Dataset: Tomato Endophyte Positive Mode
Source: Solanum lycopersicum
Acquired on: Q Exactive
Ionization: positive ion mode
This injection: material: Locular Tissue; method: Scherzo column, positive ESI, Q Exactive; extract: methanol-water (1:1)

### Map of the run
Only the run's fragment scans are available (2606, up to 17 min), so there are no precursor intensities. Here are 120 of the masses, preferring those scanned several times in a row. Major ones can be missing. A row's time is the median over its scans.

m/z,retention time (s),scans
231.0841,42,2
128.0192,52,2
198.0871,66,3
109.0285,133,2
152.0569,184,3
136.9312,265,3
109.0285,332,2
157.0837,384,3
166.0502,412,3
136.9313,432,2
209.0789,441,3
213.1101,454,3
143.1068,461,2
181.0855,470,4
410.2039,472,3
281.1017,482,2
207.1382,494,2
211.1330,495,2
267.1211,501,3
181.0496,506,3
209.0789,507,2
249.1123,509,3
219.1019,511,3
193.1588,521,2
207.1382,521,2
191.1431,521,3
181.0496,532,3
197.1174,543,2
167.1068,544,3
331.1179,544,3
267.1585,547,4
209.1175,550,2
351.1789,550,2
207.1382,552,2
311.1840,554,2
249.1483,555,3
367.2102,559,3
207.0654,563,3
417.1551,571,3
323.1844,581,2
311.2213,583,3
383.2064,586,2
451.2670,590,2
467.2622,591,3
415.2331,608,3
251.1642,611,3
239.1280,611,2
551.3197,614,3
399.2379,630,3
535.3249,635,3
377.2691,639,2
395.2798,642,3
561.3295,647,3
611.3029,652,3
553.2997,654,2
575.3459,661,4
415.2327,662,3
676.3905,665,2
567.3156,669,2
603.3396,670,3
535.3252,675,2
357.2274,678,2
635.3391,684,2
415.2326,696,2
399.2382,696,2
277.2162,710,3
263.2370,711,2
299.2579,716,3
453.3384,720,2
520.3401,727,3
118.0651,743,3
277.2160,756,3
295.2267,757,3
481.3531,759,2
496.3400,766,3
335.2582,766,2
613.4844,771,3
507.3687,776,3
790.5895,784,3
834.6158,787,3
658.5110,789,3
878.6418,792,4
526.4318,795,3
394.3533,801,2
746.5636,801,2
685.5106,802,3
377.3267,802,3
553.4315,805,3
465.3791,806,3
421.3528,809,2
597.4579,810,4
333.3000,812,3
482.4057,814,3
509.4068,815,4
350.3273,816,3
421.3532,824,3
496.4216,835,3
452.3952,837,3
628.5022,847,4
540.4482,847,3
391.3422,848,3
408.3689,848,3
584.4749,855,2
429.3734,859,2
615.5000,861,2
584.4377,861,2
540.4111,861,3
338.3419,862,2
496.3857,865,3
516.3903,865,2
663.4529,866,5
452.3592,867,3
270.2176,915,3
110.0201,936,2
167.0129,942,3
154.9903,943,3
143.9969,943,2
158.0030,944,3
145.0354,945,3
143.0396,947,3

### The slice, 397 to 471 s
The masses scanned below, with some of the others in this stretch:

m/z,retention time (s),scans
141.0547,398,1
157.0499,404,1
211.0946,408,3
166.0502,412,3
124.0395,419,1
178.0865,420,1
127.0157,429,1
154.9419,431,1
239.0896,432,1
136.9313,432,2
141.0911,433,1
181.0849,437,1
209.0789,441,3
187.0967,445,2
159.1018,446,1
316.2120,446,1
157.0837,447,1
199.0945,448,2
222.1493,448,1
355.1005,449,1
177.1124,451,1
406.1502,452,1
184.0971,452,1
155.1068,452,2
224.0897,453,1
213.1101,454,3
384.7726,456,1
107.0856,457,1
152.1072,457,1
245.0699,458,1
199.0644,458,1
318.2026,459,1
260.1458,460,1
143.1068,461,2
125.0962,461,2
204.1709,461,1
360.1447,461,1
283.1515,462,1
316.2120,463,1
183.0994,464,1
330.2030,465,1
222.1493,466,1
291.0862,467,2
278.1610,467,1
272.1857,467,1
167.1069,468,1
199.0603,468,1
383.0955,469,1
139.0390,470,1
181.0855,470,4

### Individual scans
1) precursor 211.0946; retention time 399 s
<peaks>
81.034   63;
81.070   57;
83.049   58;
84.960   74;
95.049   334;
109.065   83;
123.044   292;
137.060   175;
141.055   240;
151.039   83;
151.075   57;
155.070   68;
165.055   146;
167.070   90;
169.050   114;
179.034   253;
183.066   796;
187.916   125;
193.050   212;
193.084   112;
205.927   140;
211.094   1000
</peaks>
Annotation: Tentative composition C9H16NaO4+. This spectrum alone may not be enough to confirm it.

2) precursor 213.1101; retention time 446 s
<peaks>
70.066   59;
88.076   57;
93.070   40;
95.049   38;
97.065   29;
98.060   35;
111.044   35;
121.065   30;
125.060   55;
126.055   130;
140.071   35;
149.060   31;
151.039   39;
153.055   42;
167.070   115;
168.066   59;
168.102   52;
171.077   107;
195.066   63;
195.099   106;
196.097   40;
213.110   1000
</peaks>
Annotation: Mass differences fit H2O to 195.099. Small ions: 171.077 C7H11N2O3+, 168.066 C8H10NO3+, 153.055 C8H9O3+, 140.071 C7H10NO2+, 111.044 C6H7O2+, 88.076 C4H10NO+, 70.066 C4H8N+. Formula: undetermined. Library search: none.

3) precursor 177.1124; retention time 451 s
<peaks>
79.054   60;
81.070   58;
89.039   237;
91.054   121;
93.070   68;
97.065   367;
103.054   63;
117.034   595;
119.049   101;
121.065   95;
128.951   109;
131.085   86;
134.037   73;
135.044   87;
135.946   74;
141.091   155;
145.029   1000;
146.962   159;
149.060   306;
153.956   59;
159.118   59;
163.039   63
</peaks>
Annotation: Ion C8H17O4+, likely [M+H]+ of C8H16O4; structure open. Some main peaks are unassigned, so the spectrum may be mixed.

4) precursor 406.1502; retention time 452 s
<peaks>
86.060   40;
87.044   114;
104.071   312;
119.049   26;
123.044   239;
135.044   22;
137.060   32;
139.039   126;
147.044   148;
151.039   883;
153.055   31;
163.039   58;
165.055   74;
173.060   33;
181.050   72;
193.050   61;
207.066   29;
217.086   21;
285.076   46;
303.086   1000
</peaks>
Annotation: Ion C20H24NO8+, likely [M+H]+ of C20H23NO8; structure open. Class: Flavonoids.
Peak assignments:
m/z 86.060 C4H8NO+
m/z 87.044 C4H7O2+
m/z 104.071 C4H10NO2+
m/z 123.044 C7H7O2+
m/z 139.039 C7H7O3+
m/z 147.044 C9H7O2+
m/z 151.039 C8H7O3+
m/z 163.039 C9H7O3+
m/z 165.055 C9H9O3+
m/z 181.050 C9H9O4+
m/z 193.050 C10H9O4+
m/z 285.076 C16H13O5+
m/z 303.086 C16H15O6+
Ranked candidates for C20H23NO8 [M+H]+:
O=C(O)CCCNCc1c(O)cc(O)c2c1OC(c1ccc(O)c(O)c1)C(O)C2 (in silico) (20%)
none of these (80%)

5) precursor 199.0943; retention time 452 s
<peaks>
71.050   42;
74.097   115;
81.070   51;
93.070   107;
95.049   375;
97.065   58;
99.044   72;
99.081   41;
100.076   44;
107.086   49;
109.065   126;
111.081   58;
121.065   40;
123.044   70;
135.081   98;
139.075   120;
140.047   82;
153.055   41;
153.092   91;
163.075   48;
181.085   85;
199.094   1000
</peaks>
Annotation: Elutes with scan 3, and the two masses fit one molecule, C8H16O4, as [M+H]+ there and [M+Na]+ here. That would make the ion C8H16NaO4+.
Peak assignments:
m/z 71.050 C4H7O+
m/z 81.070 C6H9+
m/z 93.070 C7H9+
m/z 95.049 C6H7O+
m/z 97.065 C6H9O+
m/z 99.044 C5H7O2+
m/z 99.081 C6H11O+
m/z 107.086 C8H11+
m/z 109.065 C7H9O+
m/z 111.081 C7H11O+
m/z 121.065 C8H9O+
m/z 139.075 C8H11O2+
m/z 199.094 precursor

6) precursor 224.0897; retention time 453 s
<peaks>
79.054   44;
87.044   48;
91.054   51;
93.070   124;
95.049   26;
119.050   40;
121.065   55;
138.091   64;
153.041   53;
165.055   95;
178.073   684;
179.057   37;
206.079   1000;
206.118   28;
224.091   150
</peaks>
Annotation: [M+Na]+ of C9H15NO4, probably 4-(4-oxopentanoylamino)butanoic acid, CC(=O)CCC(=O)NCCCC(=O)O. Class: Carboxylic acids and derivatives. Another ion of the same compound would help confirm this.
Peak assignments:
m/z 79.054 C6H7+
m/z 87.044 C4H7O2+ from *CCCC(=O)O
m/z 91.054 C7H7+
m/z 93.070 C7H9+
m/z 119.050 C8H7O+
m/z 121.065 C8H9O+
m/z 138.091 C8H12NO+
m/z 165.055 C9H9O3+
m/z 206.079 C9H13NNaO3+
m/z 224.091 precursor

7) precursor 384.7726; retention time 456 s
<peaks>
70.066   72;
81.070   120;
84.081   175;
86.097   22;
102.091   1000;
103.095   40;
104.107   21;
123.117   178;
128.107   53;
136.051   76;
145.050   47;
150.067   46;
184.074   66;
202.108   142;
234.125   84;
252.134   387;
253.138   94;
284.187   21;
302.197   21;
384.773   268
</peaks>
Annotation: Small ions: 128.107 C7H14NO+, 123.117 C9H15+, 102.091 C5H12NO+, 84.081 C5H10N+, 81.070 C6H9+, 70.066 C4H8N+. Formula: undetermined. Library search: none.

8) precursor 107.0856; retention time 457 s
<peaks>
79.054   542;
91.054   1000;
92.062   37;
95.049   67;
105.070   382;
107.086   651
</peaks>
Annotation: The ion is C8H11+.
Peak assignments:
m/z 79.054 C6H7+
m/z 91.054 C7H7+
m/z 107.086 precursor
Ranked candidates for C8H12O [M+H-H2O]+:
2,5-dimethylcyclohexa-2,4-dien-1-ol, CC1=CC=C(C)C(O)C1 (7%)
1,5-dimethylcyclohexa-2,4-dien-1-ol, CC1=CC=CC(C)(O)C1 (6%)
1,4-dimethylcyclohexa-2,4-dien-1-ol, CC1=CCC(C)(O)C=C1 (5%)
none of these (82%)

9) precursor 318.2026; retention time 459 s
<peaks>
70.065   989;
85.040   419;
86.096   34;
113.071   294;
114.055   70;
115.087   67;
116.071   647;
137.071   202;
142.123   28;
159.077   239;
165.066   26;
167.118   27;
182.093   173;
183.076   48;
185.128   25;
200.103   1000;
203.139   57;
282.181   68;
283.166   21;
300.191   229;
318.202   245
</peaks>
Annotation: Tentative composition C14H28N3O5+.
Peak assignments:
m/z 70.065 C4H8N+
m/z 85.040 C3H5N2O+
m/z 113.071 C5H9N2O+
m/z 114.055 C5H8NO2+
m/z 115.087 C5H11N2O+
m/z 116.071 C5H10NO2+
m/z 137.071 C7H9N2O+
m/z 159.077 C6H11N2O3+
m/z 200.103 C8H14N3O3+
m/z 203.139 C9H19N2O3+
m/z 282.181 C14H24N3O3+
m/z 300.191 C14H26N3O4+
m/z 318.202 precursor

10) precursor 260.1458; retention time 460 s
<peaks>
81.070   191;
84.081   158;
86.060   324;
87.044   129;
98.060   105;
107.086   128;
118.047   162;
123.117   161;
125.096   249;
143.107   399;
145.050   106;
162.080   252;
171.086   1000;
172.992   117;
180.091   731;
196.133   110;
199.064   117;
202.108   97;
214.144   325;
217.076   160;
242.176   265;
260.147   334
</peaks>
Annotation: Small ions: 123.117 C9H15+, 107.086 C8H11+, 84.081 C5H10N+, 81.070 C6H9+. Formula: undetermined. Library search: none.

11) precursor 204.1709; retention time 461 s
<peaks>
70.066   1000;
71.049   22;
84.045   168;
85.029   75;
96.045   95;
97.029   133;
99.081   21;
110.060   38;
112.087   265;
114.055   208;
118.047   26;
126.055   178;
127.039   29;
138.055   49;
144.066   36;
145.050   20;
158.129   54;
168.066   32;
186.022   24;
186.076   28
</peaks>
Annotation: Tentative composition C9H22N3O2+. Another ion of the same compound would help confirm this.
Peak assignments:
m/z 70.066 C4H8N+
m/z 84.045 C4H6NO+
m/z 85.029 C4H5O2+
m/z 96.045 C5H6NO+
m/z 97.029 C5H5O2+
m/z 112.087 C5H10N3+
m/z 158.129 C7H16N3O+

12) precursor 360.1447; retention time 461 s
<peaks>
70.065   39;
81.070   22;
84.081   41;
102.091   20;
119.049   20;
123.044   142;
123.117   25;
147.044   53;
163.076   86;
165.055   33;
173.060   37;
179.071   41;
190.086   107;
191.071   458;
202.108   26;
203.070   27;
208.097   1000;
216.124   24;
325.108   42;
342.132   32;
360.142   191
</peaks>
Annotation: The ion is C19H22NO6+. Class: Flavonoids.
Peak assignments:
m/z 84.081 C5H10N+
m/z 123.044 C7H7O2+
m/z 147.044 C9H7O2+
m/z 163.076 C10H11O2+
m/z 179.071 C10H11O3+
m/z 190.086 C11H12NO2+
m/z 191.071 C11H11O3+
m/z 208.097 C11H14NO3+
m/z 325.108 C19H17O5+
m/z 360.142 precursor

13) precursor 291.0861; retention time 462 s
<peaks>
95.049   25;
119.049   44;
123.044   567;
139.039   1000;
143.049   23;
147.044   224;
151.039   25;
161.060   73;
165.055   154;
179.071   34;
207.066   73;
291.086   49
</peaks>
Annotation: [M+H]+ of epicatechin (C15H14O6); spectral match. Oc1cc(C2Oc3cc(O)cc(O)c3CC2O)ccc1O The spectrum does not separate it from 3`,4,4`,5,7-Pentahydroxyflavan (Oc1cc(O)c2c(c1)OC(c1ccc(O)c(O)c1)CC2O). Class: Phenylpropanoids and polyketides > Flavonoids.
Peak assignments:
m/z 95.049 C6H7O+
m/z 119.049 C8H7O+
m/z 123.044 C7H7O2+
m/z 139.039 C7H7O3+
m/z 143.049 C10H7O+
m/z 147.044 C9H7O2+
m/z 151.039 C8H7O3+
m/z 161.060 C10H9O2+
m/z 165.055 C9H9O3+
m/z 179.071 C10H11O3+
m/z 207.066 C11H11O4+
m/z 291.086 precursor

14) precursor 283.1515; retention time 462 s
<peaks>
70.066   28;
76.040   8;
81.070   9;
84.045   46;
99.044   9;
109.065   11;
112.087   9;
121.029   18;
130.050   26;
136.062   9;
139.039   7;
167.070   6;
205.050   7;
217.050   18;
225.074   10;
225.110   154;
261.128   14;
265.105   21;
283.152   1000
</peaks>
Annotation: Small ions: 136.062 C5H6N5+, 112.087 C5H10N3+, 99.044 C5H7O2+, 84.045 C4H6NO+, 81.070 C6H9+, 76.040 C2H6NO2+, 70.066 C4H8N+. Formula candidates: C11H19N6O3+ 0.37. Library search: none.

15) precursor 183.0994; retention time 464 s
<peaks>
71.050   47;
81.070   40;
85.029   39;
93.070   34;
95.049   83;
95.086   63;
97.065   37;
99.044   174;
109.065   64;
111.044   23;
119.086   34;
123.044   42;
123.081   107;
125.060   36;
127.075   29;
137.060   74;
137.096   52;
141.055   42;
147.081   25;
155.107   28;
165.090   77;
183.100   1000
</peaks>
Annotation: Tentative composition C6H11N6O+. This scan alone may not settle the call.

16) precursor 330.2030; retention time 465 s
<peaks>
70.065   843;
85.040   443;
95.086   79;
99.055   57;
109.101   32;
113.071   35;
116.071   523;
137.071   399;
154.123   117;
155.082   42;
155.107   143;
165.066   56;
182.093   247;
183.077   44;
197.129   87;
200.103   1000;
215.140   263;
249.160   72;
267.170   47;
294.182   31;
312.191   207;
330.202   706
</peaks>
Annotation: The ion is C15H28N3O5+. Class: Carboxylic acids and derivatives.
Peak assignments:
m/z 70.065 C4H8N+
m/z 85.040 C3H5N2O+
m/z 95.086 C7H11+
m/z 99.055 C4H7N2O+
m/z 116.071 C5H10NO2+
m/z 137.071 C7H9N2O+
m/z 154.123 C9H16NO+
m/z 155.082 C7H11N2O2+
m/z 155.107 C9H15O2+
m/z 165.066 C8H9N2O2+
m/z 182.093 C8H12N3O2+
m/z 183.077 C8H11N2O3+
m/z 197.129 C10H17N2O2+
m/z 200.103 C8H14N3O3+
m/z 215.140 C10H19N2O3+
m/z 249.160 C14H21N2O2+
m/z 267.170 C14H23N2O3+
m/z 312.191 C15H26N3O4+
m/z 330.202 precursor

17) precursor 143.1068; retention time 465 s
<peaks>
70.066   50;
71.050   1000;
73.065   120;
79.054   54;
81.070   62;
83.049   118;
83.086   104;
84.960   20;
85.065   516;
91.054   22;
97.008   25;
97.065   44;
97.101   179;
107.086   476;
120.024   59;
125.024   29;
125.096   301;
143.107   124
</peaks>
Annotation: Ion C8H15O2+, likely [M+H]+ of C8H14O2; structure open.
Peak assignments:
m/z 71.050 C4H7O+
m/z 73.065 C4H9O+
m/z 79.054 C6H7+
m/z 81.070 C6H9+
m/z 83.049 C5H7O+
m/z 83.086 C6H11+
m/z 85.065 C5H9O+
m/z 97.065 C6H9O+
m/z 97.101 C7H13+
m/z 107.086 C8H11+
m/z 125.096 C8H13O+
m/z 143.107 precursor

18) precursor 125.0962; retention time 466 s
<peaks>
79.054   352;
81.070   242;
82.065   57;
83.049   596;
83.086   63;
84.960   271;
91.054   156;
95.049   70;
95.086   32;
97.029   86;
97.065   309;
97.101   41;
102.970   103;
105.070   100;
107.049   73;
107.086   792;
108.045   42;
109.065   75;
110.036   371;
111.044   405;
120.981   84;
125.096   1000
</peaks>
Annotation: Comes out with scan 17, and together they fit one molecule, C8H14O2, as [M+H]+ there and [M+H-H2O]+ here. The ion is then C8H13O+.
Peak assignments:
m/z 79.054 C6H7+
m/z 81.070 C6H9+
m/z 83.049 C5H7O+
m/z 83.086 C6H11+
m/z 91.054 C7H7+
m/z 95.049 C6H7O+
m/z 97.065 C6H9O+
m/z 97.101 C7H13+
m/z 107.086 C8H11+
m/z 109.065 C7H9O+
m/z 125.096 precursor
Ranked candidates for C8H12O [M+H]+:
1,5-Octadien-3-one, C=CC(=O)CC=CCC (11%)
2-butylfuran, CCCCc1ccco1 (11%)
2-methyl-6-methylidenecyclohexan-1-one, C=C1CCCC(C)C1=O (7%)
3-methyl-2-methylidenecyclohexan-1-one, C=C1C(=O)CCCC1C (6%)
none of these (65%)

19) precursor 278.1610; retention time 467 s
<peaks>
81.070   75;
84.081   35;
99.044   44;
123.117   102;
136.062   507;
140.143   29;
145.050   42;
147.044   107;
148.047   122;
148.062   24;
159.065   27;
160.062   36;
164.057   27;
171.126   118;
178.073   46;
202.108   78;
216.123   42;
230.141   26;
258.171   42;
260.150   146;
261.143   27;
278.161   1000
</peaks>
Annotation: Tentative composition C13H20N5O2+.
Peak assignments:
m/z 81.070 C6H9+
m/z 84.081 C5H10N+
m/z 99.044 C5H7O2+
m/z 123.117 C9H15+
m/z 136.062 C5H6N5+
m/z 140.143 C9H18N+
m/z 147.044 C9H7O2+
m/z 148.062 C6H6N5+
m/z 160.062 C7H6N5+
m/z 164.057 C6H6N5O+
m/z 178.073 C7H8N5O+
m/z 278.161 precursor

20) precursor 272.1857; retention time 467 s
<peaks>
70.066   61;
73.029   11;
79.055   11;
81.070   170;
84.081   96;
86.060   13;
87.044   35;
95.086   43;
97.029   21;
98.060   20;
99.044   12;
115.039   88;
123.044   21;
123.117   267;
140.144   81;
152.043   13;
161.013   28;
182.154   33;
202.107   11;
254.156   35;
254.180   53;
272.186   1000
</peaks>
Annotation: Ion C14H26NO4+, likely [M+H]+ of C14H25NO4; structure open.
Peak assignments:
m/z 70.066 C4H8N+
m/z 73.029 C3H5O2+
m/z 81.070 C6H9+
m/z 84.081 C5H10N+
m/z 86.060 C4H8NO+
m/z 87.044 C4H7O2+
m/z 95.086 C7H11+
m/z 97.029 C5H5O2+
m/z 98.060 C5H8NO+
m/z 99.044 C5H7O2+
m/z 115.039 C5H7O3+
m/z 123.044 C7H7O2+
m/z 123.117 C9H15+
m/z 140.144 C9H18N+
m/z 182.154 C11H20NO+
m/z 202.107 C9H16NO4+
m/z 272.186 precursor
Ranked candidates for C14H25NO4 [M+H]+:
CC1(C)CC(OC(=O)CCCC(=O)O)CC(C)(C)N1 (33%)
none of these (67%)

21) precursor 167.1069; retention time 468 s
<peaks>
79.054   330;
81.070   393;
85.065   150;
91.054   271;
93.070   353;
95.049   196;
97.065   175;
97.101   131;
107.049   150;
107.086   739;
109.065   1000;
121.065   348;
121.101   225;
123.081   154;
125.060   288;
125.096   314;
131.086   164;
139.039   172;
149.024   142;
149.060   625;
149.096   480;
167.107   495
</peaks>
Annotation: The ion is C10H15O2+.
Peak assignments:
m/z 79.054 C6H7+
m/z 81.070 C6H9+
m/z 85.065 C5H9O+
m/z 91.054 C7H7+
m/z 93.070 C7H9+
m/z 95.049 C6H7O+
m/z 97.065 C6H9O+
m/z 97.101 C7H13+
m/z 107.049 C7H7O+
m/z 107.086 C8H11+
m/z 109.065 C7H9O+
m/z 121.065 C8H9O+
m/z 121.101 C9H13+
m/z 123.081 C8H11O+
m/z 125.060 C7H9O2+
m/z 125.096 C8H13O+
m/z 131.086 C10H11+
m/z 149.096 C10H13O+
m/z 167.107 precursor

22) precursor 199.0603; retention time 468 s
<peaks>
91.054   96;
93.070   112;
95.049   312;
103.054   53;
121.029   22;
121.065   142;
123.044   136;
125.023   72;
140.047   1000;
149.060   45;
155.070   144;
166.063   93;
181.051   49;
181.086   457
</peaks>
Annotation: Likely Syringic acid, COc1cc(C(=O)O)cc(OC)c1O or a close isomer (C9H10O5, [M+H]+). Class: Benzene and substituted derivatives.
Peak assignments:
m/z 91.054 C7H7+
m/z 93.070 C7H9+
m/z 95.049 C6H7O+
m/z 103.054 C8H7+
m/z 121.065 C8H9O+
m/z 123.044 C7H7O2+
m/z 125.023 C6H5O3+
m/z 140.047 C7H8O3+•
m/z 155.070 C8H11O3+
Ranked candidates for C9H10O5 [M+H]+:
Syringic acid, COc1cc(C(=O)O)cc(OC)c1O (39%)
none of these (61%)

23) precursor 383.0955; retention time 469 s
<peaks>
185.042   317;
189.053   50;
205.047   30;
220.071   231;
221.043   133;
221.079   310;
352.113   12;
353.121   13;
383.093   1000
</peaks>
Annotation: [M+Na]+ of C15H20O10; a weak lead is COc1cc(C(=O)O)cc(CO)c1OC1OC(CO)C(O)C(O)C1O or something close to it.
Peak assignments:
m/z 185.042 C6H10NaO5+
m/z 189.053 C9H10NaO3+
m/z 205.047 C9H10NaO4+
m/z 220.071 C10H13NaO4+•
m/z 221.043 C9H10NaO5+
m/z 221.079 C10H14NaO4+
m/z 383.093 precursor

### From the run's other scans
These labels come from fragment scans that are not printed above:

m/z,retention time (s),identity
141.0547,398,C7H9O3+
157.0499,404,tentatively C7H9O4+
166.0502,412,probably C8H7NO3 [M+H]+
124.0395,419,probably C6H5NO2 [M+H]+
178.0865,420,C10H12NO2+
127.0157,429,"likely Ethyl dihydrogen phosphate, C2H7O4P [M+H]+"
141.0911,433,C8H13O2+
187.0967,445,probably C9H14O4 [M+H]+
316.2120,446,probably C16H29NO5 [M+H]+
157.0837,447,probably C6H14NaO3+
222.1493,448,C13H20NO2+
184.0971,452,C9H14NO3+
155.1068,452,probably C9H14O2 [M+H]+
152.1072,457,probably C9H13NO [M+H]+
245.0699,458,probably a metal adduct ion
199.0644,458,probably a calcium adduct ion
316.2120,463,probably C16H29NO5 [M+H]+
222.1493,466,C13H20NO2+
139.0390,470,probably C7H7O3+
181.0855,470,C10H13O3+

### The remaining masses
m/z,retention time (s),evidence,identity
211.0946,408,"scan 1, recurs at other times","tentatively C9H16NaO4+ (perhaps background, or a peak's tail)"
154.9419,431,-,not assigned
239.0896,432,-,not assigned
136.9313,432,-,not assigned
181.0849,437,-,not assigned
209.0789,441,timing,probably [M+Na]+ of the molecule that gives 187.0967 (C9H14O4)
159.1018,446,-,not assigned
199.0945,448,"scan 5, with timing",probably [M+Na]+ of the molecule that gives 177.1124 (C8H16O4)
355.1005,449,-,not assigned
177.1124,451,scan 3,probably C8H16O4 [M+H]+ (the spectrum may be mixed)
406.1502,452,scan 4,probably C20H23NO8 [M+H]+
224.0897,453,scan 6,"likely 4-(4-oxopentanoylamino)butanoic acid, C9H15NO4 [M+Na]+"
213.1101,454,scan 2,not assigned
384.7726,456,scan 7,not assigned
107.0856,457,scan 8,C8H11+
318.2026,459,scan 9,tentatively C14H28N3O5+
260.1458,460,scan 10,not assigned
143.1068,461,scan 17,probably C8H14O2 [M+H]+
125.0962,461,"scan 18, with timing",probably [M+H-H2O]+ of the molecule that gives 143.1068 (C8H14O2)
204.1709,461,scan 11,tentatively C9H22N3O2+
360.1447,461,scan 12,C19H22NO6+
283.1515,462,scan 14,not assigned
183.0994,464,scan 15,tentatively C6H11N6O+
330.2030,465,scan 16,C15H28N3O5+
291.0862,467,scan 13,"putatively epicatechin or an isomer, C15H14O6 [M+H]+"
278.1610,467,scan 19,tentatively C13H20N5O2+
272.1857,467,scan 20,probably C14H25NO4 [M+H]+
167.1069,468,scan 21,C10H15O2+
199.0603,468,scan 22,"likely Syringic acid or an isomer, C9H10O5 [M+H]+"
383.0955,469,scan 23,"tentatively COc1cc(C(=O)O)cc(CO)c1OC1OC(CO)C(O)C(O)C1O or an isomer, C15H20O10 [M+Na]+"

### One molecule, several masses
- At 445 s, 2 masses probably come from one molecule, C9H14O4: 187.0967 [M+H]+ and 209.0789 [M+Na]+.
- At 451 s, 2 masses probably come from one molecule, C8H16O4: 177.1124 [M+H]+ and 199.0945 [M+Na]+.
- At 461 s, 2 masses probably come from one molecule, C8H14O2: 143.1068 [M+H]+ and 125.0962 [M+H-H2O]+.